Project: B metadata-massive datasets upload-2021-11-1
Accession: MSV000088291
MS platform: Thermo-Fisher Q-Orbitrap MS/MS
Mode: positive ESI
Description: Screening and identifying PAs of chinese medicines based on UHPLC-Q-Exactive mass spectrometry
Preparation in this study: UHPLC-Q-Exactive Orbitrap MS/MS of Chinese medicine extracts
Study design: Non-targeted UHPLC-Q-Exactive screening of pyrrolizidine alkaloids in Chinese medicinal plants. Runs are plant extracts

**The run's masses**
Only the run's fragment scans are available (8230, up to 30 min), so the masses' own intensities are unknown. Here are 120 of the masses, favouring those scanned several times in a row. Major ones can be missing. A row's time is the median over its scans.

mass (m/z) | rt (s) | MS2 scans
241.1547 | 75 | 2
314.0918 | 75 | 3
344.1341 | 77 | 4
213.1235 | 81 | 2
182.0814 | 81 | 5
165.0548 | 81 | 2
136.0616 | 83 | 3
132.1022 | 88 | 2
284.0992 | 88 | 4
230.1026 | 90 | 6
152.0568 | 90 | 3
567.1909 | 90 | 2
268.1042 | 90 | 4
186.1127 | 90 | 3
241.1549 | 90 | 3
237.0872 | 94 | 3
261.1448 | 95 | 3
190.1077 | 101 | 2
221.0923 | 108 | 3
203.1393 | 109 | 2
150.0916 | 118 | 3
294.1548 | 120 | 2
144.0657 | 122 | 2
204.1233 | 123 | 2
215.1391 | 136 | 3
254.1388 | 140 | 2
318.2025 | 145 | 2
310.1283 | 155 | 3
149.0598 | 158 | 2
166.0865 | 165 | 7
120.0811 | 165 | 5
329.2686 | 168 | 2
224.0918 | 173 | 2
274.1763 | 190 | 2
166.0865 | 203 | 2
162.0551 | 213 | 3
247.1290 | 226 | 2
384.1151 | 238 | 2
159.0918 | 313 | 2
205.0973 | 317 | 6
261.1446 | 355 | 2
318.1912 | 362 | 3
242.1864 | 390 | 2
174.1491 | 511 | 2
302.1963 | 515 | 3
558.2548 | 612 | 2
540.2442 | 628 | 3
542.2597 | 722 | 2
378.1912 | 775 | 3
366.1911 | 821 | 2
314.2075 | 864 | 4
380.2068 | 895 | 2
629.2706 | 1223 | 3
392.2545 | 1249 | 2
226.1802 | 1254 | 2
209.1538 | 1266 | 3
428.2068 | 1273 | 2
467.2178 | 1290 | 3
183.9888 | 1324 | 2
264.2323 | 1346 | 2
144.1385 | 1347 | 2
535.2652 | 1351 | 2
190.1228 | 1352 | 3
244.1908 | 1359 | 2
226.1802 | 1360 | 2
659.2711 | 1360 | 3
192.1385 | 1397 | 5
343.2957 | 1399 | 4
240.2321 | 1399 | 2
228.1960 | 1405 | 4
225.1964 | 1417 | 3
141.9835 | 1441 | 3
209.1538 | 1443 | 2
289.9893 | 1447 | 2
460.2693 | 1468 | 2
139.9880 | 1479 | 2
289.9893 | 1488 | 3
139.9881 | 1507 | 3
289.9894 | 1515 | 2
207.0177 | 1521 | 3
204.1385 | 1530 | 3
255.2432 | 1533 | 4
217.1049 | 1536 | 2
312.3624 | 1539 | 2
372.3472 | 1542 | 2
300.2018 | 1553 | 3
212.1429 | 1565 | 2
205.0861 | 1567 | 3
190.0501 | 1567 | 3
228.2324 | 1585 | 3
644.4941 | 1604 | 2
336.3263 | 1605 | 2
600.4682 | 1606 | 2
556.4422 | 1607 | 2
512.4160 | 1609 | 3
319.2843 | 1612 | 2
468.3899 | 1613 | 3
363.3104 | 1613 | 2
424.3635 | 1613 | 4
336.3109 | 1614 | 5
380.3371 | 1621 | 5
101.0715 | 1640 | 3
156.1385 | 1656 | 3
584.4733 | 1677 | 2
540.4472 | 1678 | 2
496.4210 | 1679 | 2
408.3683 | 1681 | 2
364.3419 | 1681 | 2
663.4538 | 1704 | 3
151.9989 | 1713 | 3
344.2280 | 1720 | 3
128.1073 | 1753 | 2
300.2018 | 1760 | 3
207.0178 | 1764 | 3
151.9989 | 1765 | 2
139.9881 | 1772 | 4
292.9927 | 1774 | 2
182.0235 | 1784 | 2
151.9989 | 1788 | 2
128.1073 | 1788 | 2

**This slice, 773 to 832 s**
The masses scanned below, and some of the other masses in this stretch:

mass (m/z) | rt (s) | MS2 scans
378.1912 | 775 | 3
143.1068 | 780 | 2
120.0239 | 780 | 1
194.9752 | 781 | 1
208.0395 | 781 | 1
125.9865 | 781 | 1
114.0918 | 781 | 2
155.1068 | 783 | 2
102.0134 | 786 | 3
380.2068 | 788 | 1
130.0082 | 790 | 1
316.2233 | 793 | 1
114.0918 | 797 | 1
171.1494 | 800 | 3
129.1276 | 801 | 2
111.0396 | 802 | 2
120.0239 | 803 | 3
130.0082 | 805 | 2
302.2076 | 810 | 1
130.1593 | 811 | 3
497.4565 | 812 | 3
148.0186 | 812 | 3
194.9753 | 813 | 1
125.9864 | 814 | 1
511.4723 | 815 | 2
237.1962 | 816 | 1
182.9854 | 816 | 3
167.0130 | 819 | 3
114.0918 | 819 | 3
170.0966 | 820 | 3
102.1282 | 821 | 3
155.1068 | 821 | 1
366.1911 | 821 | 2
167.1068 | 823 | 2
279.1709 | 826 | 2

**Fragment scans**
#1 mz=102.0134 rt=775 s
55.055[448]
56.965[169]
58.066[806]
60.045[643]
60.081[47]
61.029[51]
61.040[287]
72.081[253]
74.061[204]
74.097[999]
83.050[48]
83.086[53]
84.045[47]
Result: Not annotated.

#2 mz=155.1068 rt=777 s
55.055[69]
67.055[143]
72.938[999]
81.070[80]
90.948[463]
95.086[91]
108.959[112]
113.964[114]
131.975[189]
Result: Likely formula C9H14O2 ([M+H]+, ion C9H15O2+). Some main peaks are unassigned, so the spectrum may be mixed.

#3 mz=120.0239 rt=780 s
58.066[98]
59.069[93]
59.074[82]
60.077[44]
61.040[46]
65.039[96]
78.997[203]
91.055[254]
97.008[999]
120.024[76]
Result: No annotation.

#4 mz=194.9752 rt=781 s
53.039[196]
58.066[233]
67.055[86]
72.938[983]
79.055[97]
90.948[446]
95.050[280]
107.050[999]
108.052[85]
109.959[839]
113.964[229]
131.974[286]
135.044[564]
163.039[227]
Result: Unassigned.

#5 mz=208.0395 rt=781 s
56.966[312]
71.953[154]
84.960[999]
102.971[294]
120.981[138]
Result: Reads as inorganic or metal-containing ion.

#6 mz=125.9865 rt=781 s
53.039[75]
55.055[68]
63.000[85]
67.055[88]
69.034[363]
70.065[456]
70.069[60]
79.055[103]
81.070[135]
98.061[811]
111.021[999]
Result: No confident match or formula.

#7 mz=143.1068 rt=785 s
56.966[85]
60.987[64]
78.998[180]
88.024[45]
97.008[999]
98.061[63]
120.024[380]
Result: Ion formula probably C8H15O2+. The call may need more than this one scan. Some main peaks are unassigned, so the spectrum may be mixed.

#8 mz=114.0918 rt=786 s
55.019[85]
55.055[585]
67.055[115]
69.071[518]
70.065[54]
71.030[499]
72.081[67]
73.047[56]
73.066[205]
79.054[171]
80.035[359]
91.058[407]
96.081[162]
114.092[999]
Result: Composition C6H12NO+; not identified further.
Annotated peaks:
m/z 114.092 C6H12NO+ (precursor)
m/z 96.081 C6H10N+ loss of H2O
m/z 79.054 C6H7+ loss of H2O + NH3
m/z 73.066 C4H9O+ loss of C2H3N
m/z 72.081 C4H10N+ loss of C2H2O
m/z 70.065 C4H8N+ loss of C2H4O
m/z 69.071 C5H9+ loss of CH3NO
m/z 67.055 C5H7+ loss of CH5NO
m/z 55.055 C4H7+ loss of C2H5NO
m/z 55.019 C3H3O+ loss of C3H9N

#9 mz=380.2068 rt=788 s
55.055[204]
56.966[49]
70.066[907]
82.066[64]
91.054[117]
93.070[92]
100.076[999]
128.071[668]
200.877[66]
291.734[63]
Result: Likely formula C20H29NO6 ([M+H]+, ion C20H30NO6+). Likely class: Prenol lipids.
Annotated peaks:
m/z 128.071 C6H10NO2+
m/z 100.076 C5H10NO+
m/z 93.070 C7H9+
m/z 91.054 C7H7+
m/z 82.066 C5H8N+
m/z 70.066 C4H8N+
m/z 55.055 C4H7+
Candidates for C20H29NO6 [M+H]+, with the chance of each:
0.20 CC1=CCCC2(C)OC2C2OC(=O)C(CN3CCCC3C(=O)O)C2CC1O
0.12 CC1=CCCC(CO)=CC(O)C2C(C1)OC(=O)C2CN1CCCC1C(=O)O
0.09 CC1=CCCC2(C)OC2C2OC(=O)C(CN3CCCC3C(=O)O)C2C(O)C1 (in silico)
0.59 something else

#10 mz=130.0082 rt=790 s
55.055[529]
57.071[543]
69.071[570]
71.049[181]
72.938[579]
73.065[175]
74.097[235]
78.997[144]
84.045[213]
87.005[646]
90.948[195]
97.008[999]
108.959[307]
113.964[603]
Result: No annotation.

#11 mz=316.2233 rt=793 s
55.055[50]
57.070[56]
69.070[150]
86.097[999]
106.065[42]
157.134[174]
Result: Ion formula probably C15H30N3O4+.
Annotated peaks:
m/z 157.134 C8H17N2O+
m/z 106.065 C7H8N+
m/z 86.097 C5H12N+
m/z 69.070 C5H9+
m/z 57.070 C4H9+
m/z 55.055 C4H7+
Candidates for C15H29N3O4 [M+H]+, with the chance of each:
0.20 Ile-Ala-Ile, CCC(C)C(N)C(=O)NC(C)C(=O)NC(C(=O)O)C(C)CC
0.06 Ile-Ala-Leu, CCC(C)C(N)C(=O)NC(C)C(=O)NC(CC(C)C)C(=O)O
0.06 Leu-Ala-Leu, CC(C)CC(N)C(=O)NC(C)C(=O)NC(CC(C)C)C(=O)O
0.05 Ala-Ile-Ile, CCC(C)C(NC(=O)C(NC(=O)C(C)N)C(C)CC)C(=O)O
0.05 Ala-Leu-Ile, CCC(C)C(NC(=O)C(CC(C)C)NC(=O)C(C)N)C(=O)O
0.58 something else

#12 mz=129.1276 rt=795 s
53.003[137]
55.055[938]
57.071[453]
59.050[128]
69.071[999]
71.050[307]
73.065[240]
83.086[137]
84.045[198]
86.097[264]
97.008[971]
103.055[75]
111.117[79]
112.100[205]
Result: Precursor loses C2H6O to 83.086, C4H8 to 73.065. By mass alone: 111.117 C8H15+, 86.097 C5H12N+, 83.086 C6H11+, 59.050 C3H7O+.

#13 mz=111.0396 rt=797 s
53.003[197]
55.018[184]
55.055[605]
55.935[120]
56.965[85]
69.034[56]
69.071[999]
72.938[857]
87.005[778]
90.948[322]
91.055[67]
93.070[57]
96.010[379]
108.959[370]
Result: Unassigned.

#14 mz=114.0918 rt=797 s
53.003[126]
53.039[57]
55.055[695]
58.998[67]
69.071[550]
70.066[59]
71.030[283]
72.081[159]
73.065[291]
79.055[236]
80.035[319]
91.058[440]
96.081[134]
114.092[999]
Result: Composition C6H12NO+; not identified further.
Annotated peaks:
m/z 114.092 C6H12NO+ (precursor)
m/z 96.081 C6H10N+ loss of H2O
m/z 79.055 C6H7+ loss of H2O + NH3
m/z 73.065 C4H9O+ loss of C2H3N
m/z 72.081 C4H10N+ loss of C2H2O
m/z 70.066 C4H8N+ loss of C2H4O
m/z 69.071 C5H9+ loss of CH3NO
m/z 55.055 C4H7+ loss of C2H5NO
m/z 53.039 C4H5+ loss of C2H7NO
m/z 53.003 C3HO+

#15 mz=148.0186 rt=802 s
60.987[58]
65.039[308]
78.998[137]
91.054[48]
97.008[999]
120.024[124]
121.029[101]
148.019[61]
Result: Ion formula probably C11H2N+. Possibly formed in the source.

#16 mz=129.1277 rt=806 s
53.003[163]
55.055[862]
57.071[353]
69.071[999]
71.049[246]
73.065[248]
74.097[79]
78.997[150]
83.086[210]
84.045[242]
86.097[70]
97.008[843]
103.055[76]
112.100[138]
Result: Likely formula C8H16O ([M+H]+, ion C8H17O+). Likely class: Organooxygen compounds.
Annotated peaks:
m/z 83.086 C6H11+ loss of C2H6O
m/z 73.065 C4H9O+ loss of C4H8
m/z 71.049 C4H7O+ loss of C4H10
m/z 69.071 C5H9+ loss of C3H8O
m/z 57.071 C4H9+ loss of C4H8O
m/z 55.055 C4H7+ loss of C4H10O
Candidates for C8H16O [M+H]+, with the chance of each:
0.15 CC(C)=CCCC(C)O
0.11 2-Ethylhexanal, CCCCC(C=O)CC
0.11 1-Octen-3-ol, C=CC(O)CCCCC
0.05 3,5-dimethylhex-1-en-3-ol, C=CC(C)(O)CC(C)C
0.58 something else

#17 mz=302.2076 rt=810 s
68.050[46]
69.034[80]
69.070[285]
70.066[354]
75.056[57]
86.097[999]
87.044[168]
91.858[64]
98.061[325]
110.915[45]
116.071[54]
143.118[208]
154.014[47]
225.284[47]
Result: By mass alone: 143.118 C7H15N2O+, 116.071 C5H10NO2+, 98.061 C5H8NO+, 87.044 C4H7O2+, 86.097 C5H12N+, 75.056 C2H7N2O+, 69.070 C5H9+, 69.034 C4H5O+.

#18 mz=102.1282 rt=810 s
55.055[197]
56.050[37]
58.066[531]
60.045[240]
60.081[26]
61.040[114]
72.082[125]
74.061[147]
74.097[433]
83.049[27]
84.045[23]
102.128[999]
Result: Tentatively Triethylamine, CCN(CC)CC (C6H15N, [M+H]+).
Annotated peaks:
m/z 102.128 C6H16N+ (precursor)
m/z 74.097 C4H12N+ loss of C2H4
m/z 72.082 C4H10N+ loss of C2H6
m/z 60.081 C3H10N+ loss of C3H6
m/z 58.066 C3H8N+ loss of C3H8
m/z 55.055 C4H7+
Candidates for C6H15N [M+H]+, with the chance of each:
0.57 Triethylamine, CCN(CC)CC
0.43 something else

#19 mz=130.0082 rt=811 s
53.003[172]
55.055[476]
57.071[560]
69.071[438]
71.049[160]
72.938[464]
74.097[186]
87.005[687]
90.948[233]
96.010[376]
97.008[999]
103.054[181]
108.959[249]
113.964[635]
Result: Unassigned.

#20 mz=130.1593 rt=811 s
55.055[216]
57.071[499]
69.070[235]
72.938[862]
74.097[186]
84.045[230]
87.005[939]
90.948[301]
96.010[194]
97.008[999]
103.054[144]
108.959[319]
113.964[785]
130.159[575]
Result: Ion formula probably C8H20N+. The call may need more than this one scan. Some main peaks are unassigned, so the spectrum may be mixed.

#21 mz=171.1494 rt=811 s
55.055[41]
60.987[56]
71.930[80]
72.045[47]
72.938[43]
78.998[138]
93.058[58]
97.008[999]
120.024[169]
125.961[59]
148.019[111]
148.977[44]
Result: Ion formula probably C9H19N2O+. The call may need more than this one scan. Some main peaks are unassigned, so the spectrum may be mixed.

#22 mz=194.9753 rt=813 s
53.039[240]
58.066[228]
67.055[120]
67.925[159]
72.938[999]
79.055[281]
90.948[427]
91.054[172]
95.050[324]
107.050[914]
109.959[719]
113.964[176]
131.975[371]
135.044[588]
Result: No annotation.

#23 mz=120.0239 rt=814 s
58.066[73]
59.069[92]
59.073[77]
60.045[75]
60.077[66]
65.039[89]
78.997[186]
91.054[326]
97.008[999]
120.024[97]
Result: By mass alone: 60.045 C2H6NO+.

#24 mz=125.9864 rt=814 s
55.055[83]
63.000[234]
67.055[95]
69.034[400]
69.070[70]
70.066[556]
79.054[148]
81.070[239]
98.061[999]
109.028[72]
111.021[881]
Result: No confident match or formula.

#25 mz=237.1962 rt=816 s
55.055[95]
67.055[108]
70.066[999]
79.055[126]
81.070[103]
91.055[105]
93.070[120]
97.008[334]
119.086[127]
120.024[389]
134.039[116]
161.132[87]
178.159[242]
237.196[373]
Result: Ion formula probably C14H25N2O+.
Annotated peaks:
m/z 237.196 C14H25N2O+ (precursor)
m/z 178.159 C12H20N+ loss of C2H5NO
m/z 119.086 C9H11+
m/z 93.070 C7H9+
m/z 91.055 C7H7+
m/z 81.070 C6H9+
m/z 79.055 C6H7+
m/z 70.066 C4H8N+
m/z 67.055 C5H7+
m/z 55.055 C4H7+

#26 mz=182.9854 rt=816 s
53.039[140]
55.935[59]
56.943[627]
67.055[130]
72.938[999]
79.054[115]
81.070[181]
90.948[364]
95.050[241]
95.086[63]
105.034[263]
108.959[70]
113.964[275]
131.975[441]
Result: Reads as inorganic or metal-containing ion.

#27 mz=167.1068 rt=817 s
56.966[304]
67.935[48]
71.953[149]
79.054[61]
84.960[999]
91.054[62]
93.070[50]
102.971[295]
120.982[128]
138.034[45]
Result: Ion formula probably C10H15O2+. The call may need more than this one scan. Some main peaks are unassigned, so the spectrum may be mixed.

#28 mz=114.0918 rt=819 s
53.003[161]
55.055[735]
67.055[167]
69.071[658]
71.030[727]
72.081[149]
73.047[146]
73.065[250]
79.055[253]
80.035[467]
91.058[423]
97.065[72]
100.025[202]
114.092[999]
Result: Composition C6H12NO+; not identified further.
Annotated peaks:
m/z 114.092 C6H12NO+ (precursor)
m/z 97.065 C6H9O+ loss of NH3
m/z 79.055 C6H7+ loss of H2O + NH3
m/z 73.065 C4H9O+ loss of C2H3N
m/z 72.081 C4H10N+ loss of C2H2O
m/z 69.071 C5H9+ loss of CH3NO
m/z 67.055 C5H7+ loss of CH5NO
m/z 55.055 C4H7+ loss of C2H5NO
m/z 53.003 C3HO+

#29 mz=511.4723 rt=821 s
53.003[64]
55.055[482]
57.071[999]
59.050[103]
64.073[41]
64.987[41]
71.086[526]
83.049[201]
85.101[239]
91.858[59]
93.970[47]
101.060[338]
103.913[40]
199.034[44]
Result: Ion formula probably C32H63O4+. Likely class: Fatty Acyls.
Annotated peaks:
m/z 101.060 C5H9O2+
m/z 85.101 C6H13+
m/z 83.049 C5H7O+
m/z 71.086 C5H11+
m/z 59.050 C3H7O+
m/z 57.071 C4H9+
m/z 55.055 C4H7+
m/z 53.003 C3HO+

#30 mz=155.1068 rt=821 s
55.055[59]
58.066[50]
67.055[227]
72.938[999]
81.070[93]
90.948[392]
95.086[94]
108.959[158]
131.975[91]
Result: Likely formula C9H14O2 ([M+H]+, ion C9H15O2+). Some main peaks are unassigned, so the spectrum may be mixed.

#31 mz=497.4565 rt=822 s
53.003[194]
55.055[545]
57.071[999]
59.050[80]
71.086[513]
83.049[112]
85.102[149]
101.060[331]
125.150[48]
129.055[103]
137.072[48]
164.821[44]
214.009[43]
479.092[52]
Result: Ion formula probably C31H61O4+.
Annotated peaks:
m/z 129.055 C6H9O3+
m/z 101.060 C5H9O2+
m/z 85.102 C6H13+
m/z 83.049 C5H7O+
m/z 71.086 C5H11+
m/z 59.050 C3H7O+
m/z 57.071 C4H9+
m/z 55.055 C4H7+
m/z 53.003 C3HO+

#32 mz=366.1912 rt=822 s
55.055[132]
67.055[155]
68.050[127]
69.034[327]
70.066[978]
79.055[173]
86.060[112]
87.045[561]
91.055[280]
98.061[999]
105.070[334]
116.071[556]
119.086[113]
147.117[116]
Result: Likely formula C19H27NO6 ([M+H]+, ion C19H28NO6+).
Annotated peaks:
m/z 147.117 C11H15+
m/z 119.086 C9H11+
m/z 116.071 C5H10NO2+
m/z 105.070 C8H9+
m/z 98.061 C5H8NO+
m/z 91.055 C7H7+
m/z 87.045 C4H7O2+
m/z 86.060 C4H8NO+
m/z 79.055 C6H7+
m/z 70.066 C4H8N+
m/z 69.034 C4H5O+
m/z 68.050 C4H6N+
m/z 67.055 C5H7+
m/z 55.055 C4H7+
Candidates for C19H27NO6 [M+H]+, with the chance of each:
0.10 pulchellamine B, C=C1CC(O)C2C(CNCCCC(=O)O)C(=O)OC2C2C(=C)C(O)CC12
0.90 something else

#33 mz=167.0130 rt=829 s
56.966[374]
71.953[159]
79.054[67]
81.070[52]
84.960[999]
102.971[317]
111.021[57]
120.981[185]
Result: Probably not a sample metabolite as such: calcium adduct ion, CaC5H7N2O2+.

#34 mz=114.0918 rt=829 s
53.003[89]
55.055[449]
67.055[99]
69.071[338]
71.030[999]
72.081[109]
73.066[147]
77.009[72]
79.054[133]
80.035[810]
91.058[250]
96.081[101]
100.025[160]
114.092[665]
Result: Composition C6H12NO+; not identified further. Some main peaks are unassigned, so the spectrum may be mixed.

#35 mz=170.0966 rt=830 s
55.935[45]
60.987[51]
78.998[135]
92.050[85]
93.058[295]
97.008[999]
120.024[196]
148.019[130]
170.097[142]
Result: Composition C12H12N+; not identified further.

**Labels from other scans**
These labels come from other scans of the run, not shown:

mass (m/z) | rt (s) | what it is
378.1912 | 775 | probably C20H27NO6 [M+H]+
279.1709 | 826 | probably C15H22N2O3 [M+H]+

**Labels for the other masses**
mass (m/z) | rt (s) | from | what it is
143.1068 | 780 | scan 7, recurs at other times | tentatively C8H15O2+ (the spectrum may be mixed) (perhaps background, or a peak's tail)
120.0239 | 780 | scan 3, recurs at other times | no label (perhaps background, or a peak's tail)
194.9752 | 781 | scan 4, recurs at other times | no label (perhaps background, or a peak's tail)
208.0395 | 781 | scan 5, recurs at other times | probably an inorganic or metal-containing ion (perhaps background, or a peak's tail)
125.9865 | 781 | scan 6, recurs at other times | no label (perhaps background, or a peak's tail)
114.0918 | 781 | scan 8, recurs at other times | C6H12NO+ (perhaps background, or a peak's tail)
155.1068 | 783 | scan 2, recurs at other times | probably C9H14O2 [M+H]+ (the spectrum may be mixed) (perhaps background, or a peak's tail)
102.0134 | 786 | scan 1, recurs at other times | no label (perhaps background, or a peak's tail)
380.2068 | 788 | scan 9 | probably C20H29NO6 [M+H]+
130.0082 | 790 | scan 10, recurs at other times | no label (perhaps background, or a peak's tail)
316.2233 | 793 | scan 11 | tentatively C15H30N3O4+
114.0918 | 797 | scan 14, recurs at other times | C6H12NO+ (perhaps background, or a peak's tail)
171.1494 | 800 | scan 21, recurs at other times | tentatively C9H19N2O+ (the spectrum may be mixed) (perhaps background, or a peak's tail)
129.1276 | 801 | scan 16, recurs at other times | probably C8H16O [M+H]+ (perhaps background, or a peak's tail)
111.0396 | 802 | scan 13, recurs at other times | no label (perhaps background, or a peak's tail)
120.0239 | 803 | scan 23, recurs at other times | no label (perhaps background, or a peak's tail)
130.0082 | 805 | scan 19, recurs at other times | no label (perhaps background, or a peak's tail)
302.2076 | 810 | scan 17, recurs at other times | no label (perhaps background, or a peak's tail)
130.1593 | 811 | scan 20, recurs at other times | tentatively C8H20N+ (the spectrum may be mixed) (perhaps background, or a peak's tail)
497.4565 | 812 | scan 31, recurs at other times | tentatively C31H61O4+ (perhaps background, or a peak's tail)
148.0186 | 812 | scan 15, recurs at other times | tentatively C11H2N+ (perhaps background, or a peak's tail)
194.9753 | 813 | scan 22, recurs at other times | no label (perhaps background, or a peak's tail)
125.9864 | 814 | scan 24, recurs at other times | no label (perhaps background, or a peak's tail)
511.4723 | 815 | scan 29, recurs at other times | tentatively C32H63O4+ (perhaps background, or a peak's tail)
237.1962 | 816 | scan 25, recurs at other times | tentatively C14H25N2O+ (perhaps background, or a peak's tail)
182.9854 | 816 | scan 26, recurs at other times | probably an inorganic or metal-containing ion (perhaps background, or a peak's tail)
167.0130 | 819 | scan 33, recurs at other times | probably a calcium adduct ion (perhaps background, or a peak's tail)
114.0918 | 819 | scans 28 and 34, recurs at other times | C6H12NO+ (perhaps background, or a peak's tail)
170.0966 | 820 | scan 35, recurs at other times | probably C12H12N+ (perhaps background, or a peak's tail)
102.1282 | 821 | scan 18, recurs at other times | tentatively Triethylamine, C6H15N [M+H]+, usually a lab contaminant (perhaps background, or a peak's tail)
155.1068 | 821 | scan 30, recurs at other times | probably C9H14O2 [M+H]+ (the spectrum may be mixed) (perhaps background, or a peak's tail)
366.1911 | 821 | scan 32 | probably C19H27NO6 [M+H]+
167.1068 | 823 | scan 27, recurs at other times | tentatively C10H15O2+ (the spectrum may be mixed) (perhaps background, or a peak's tail)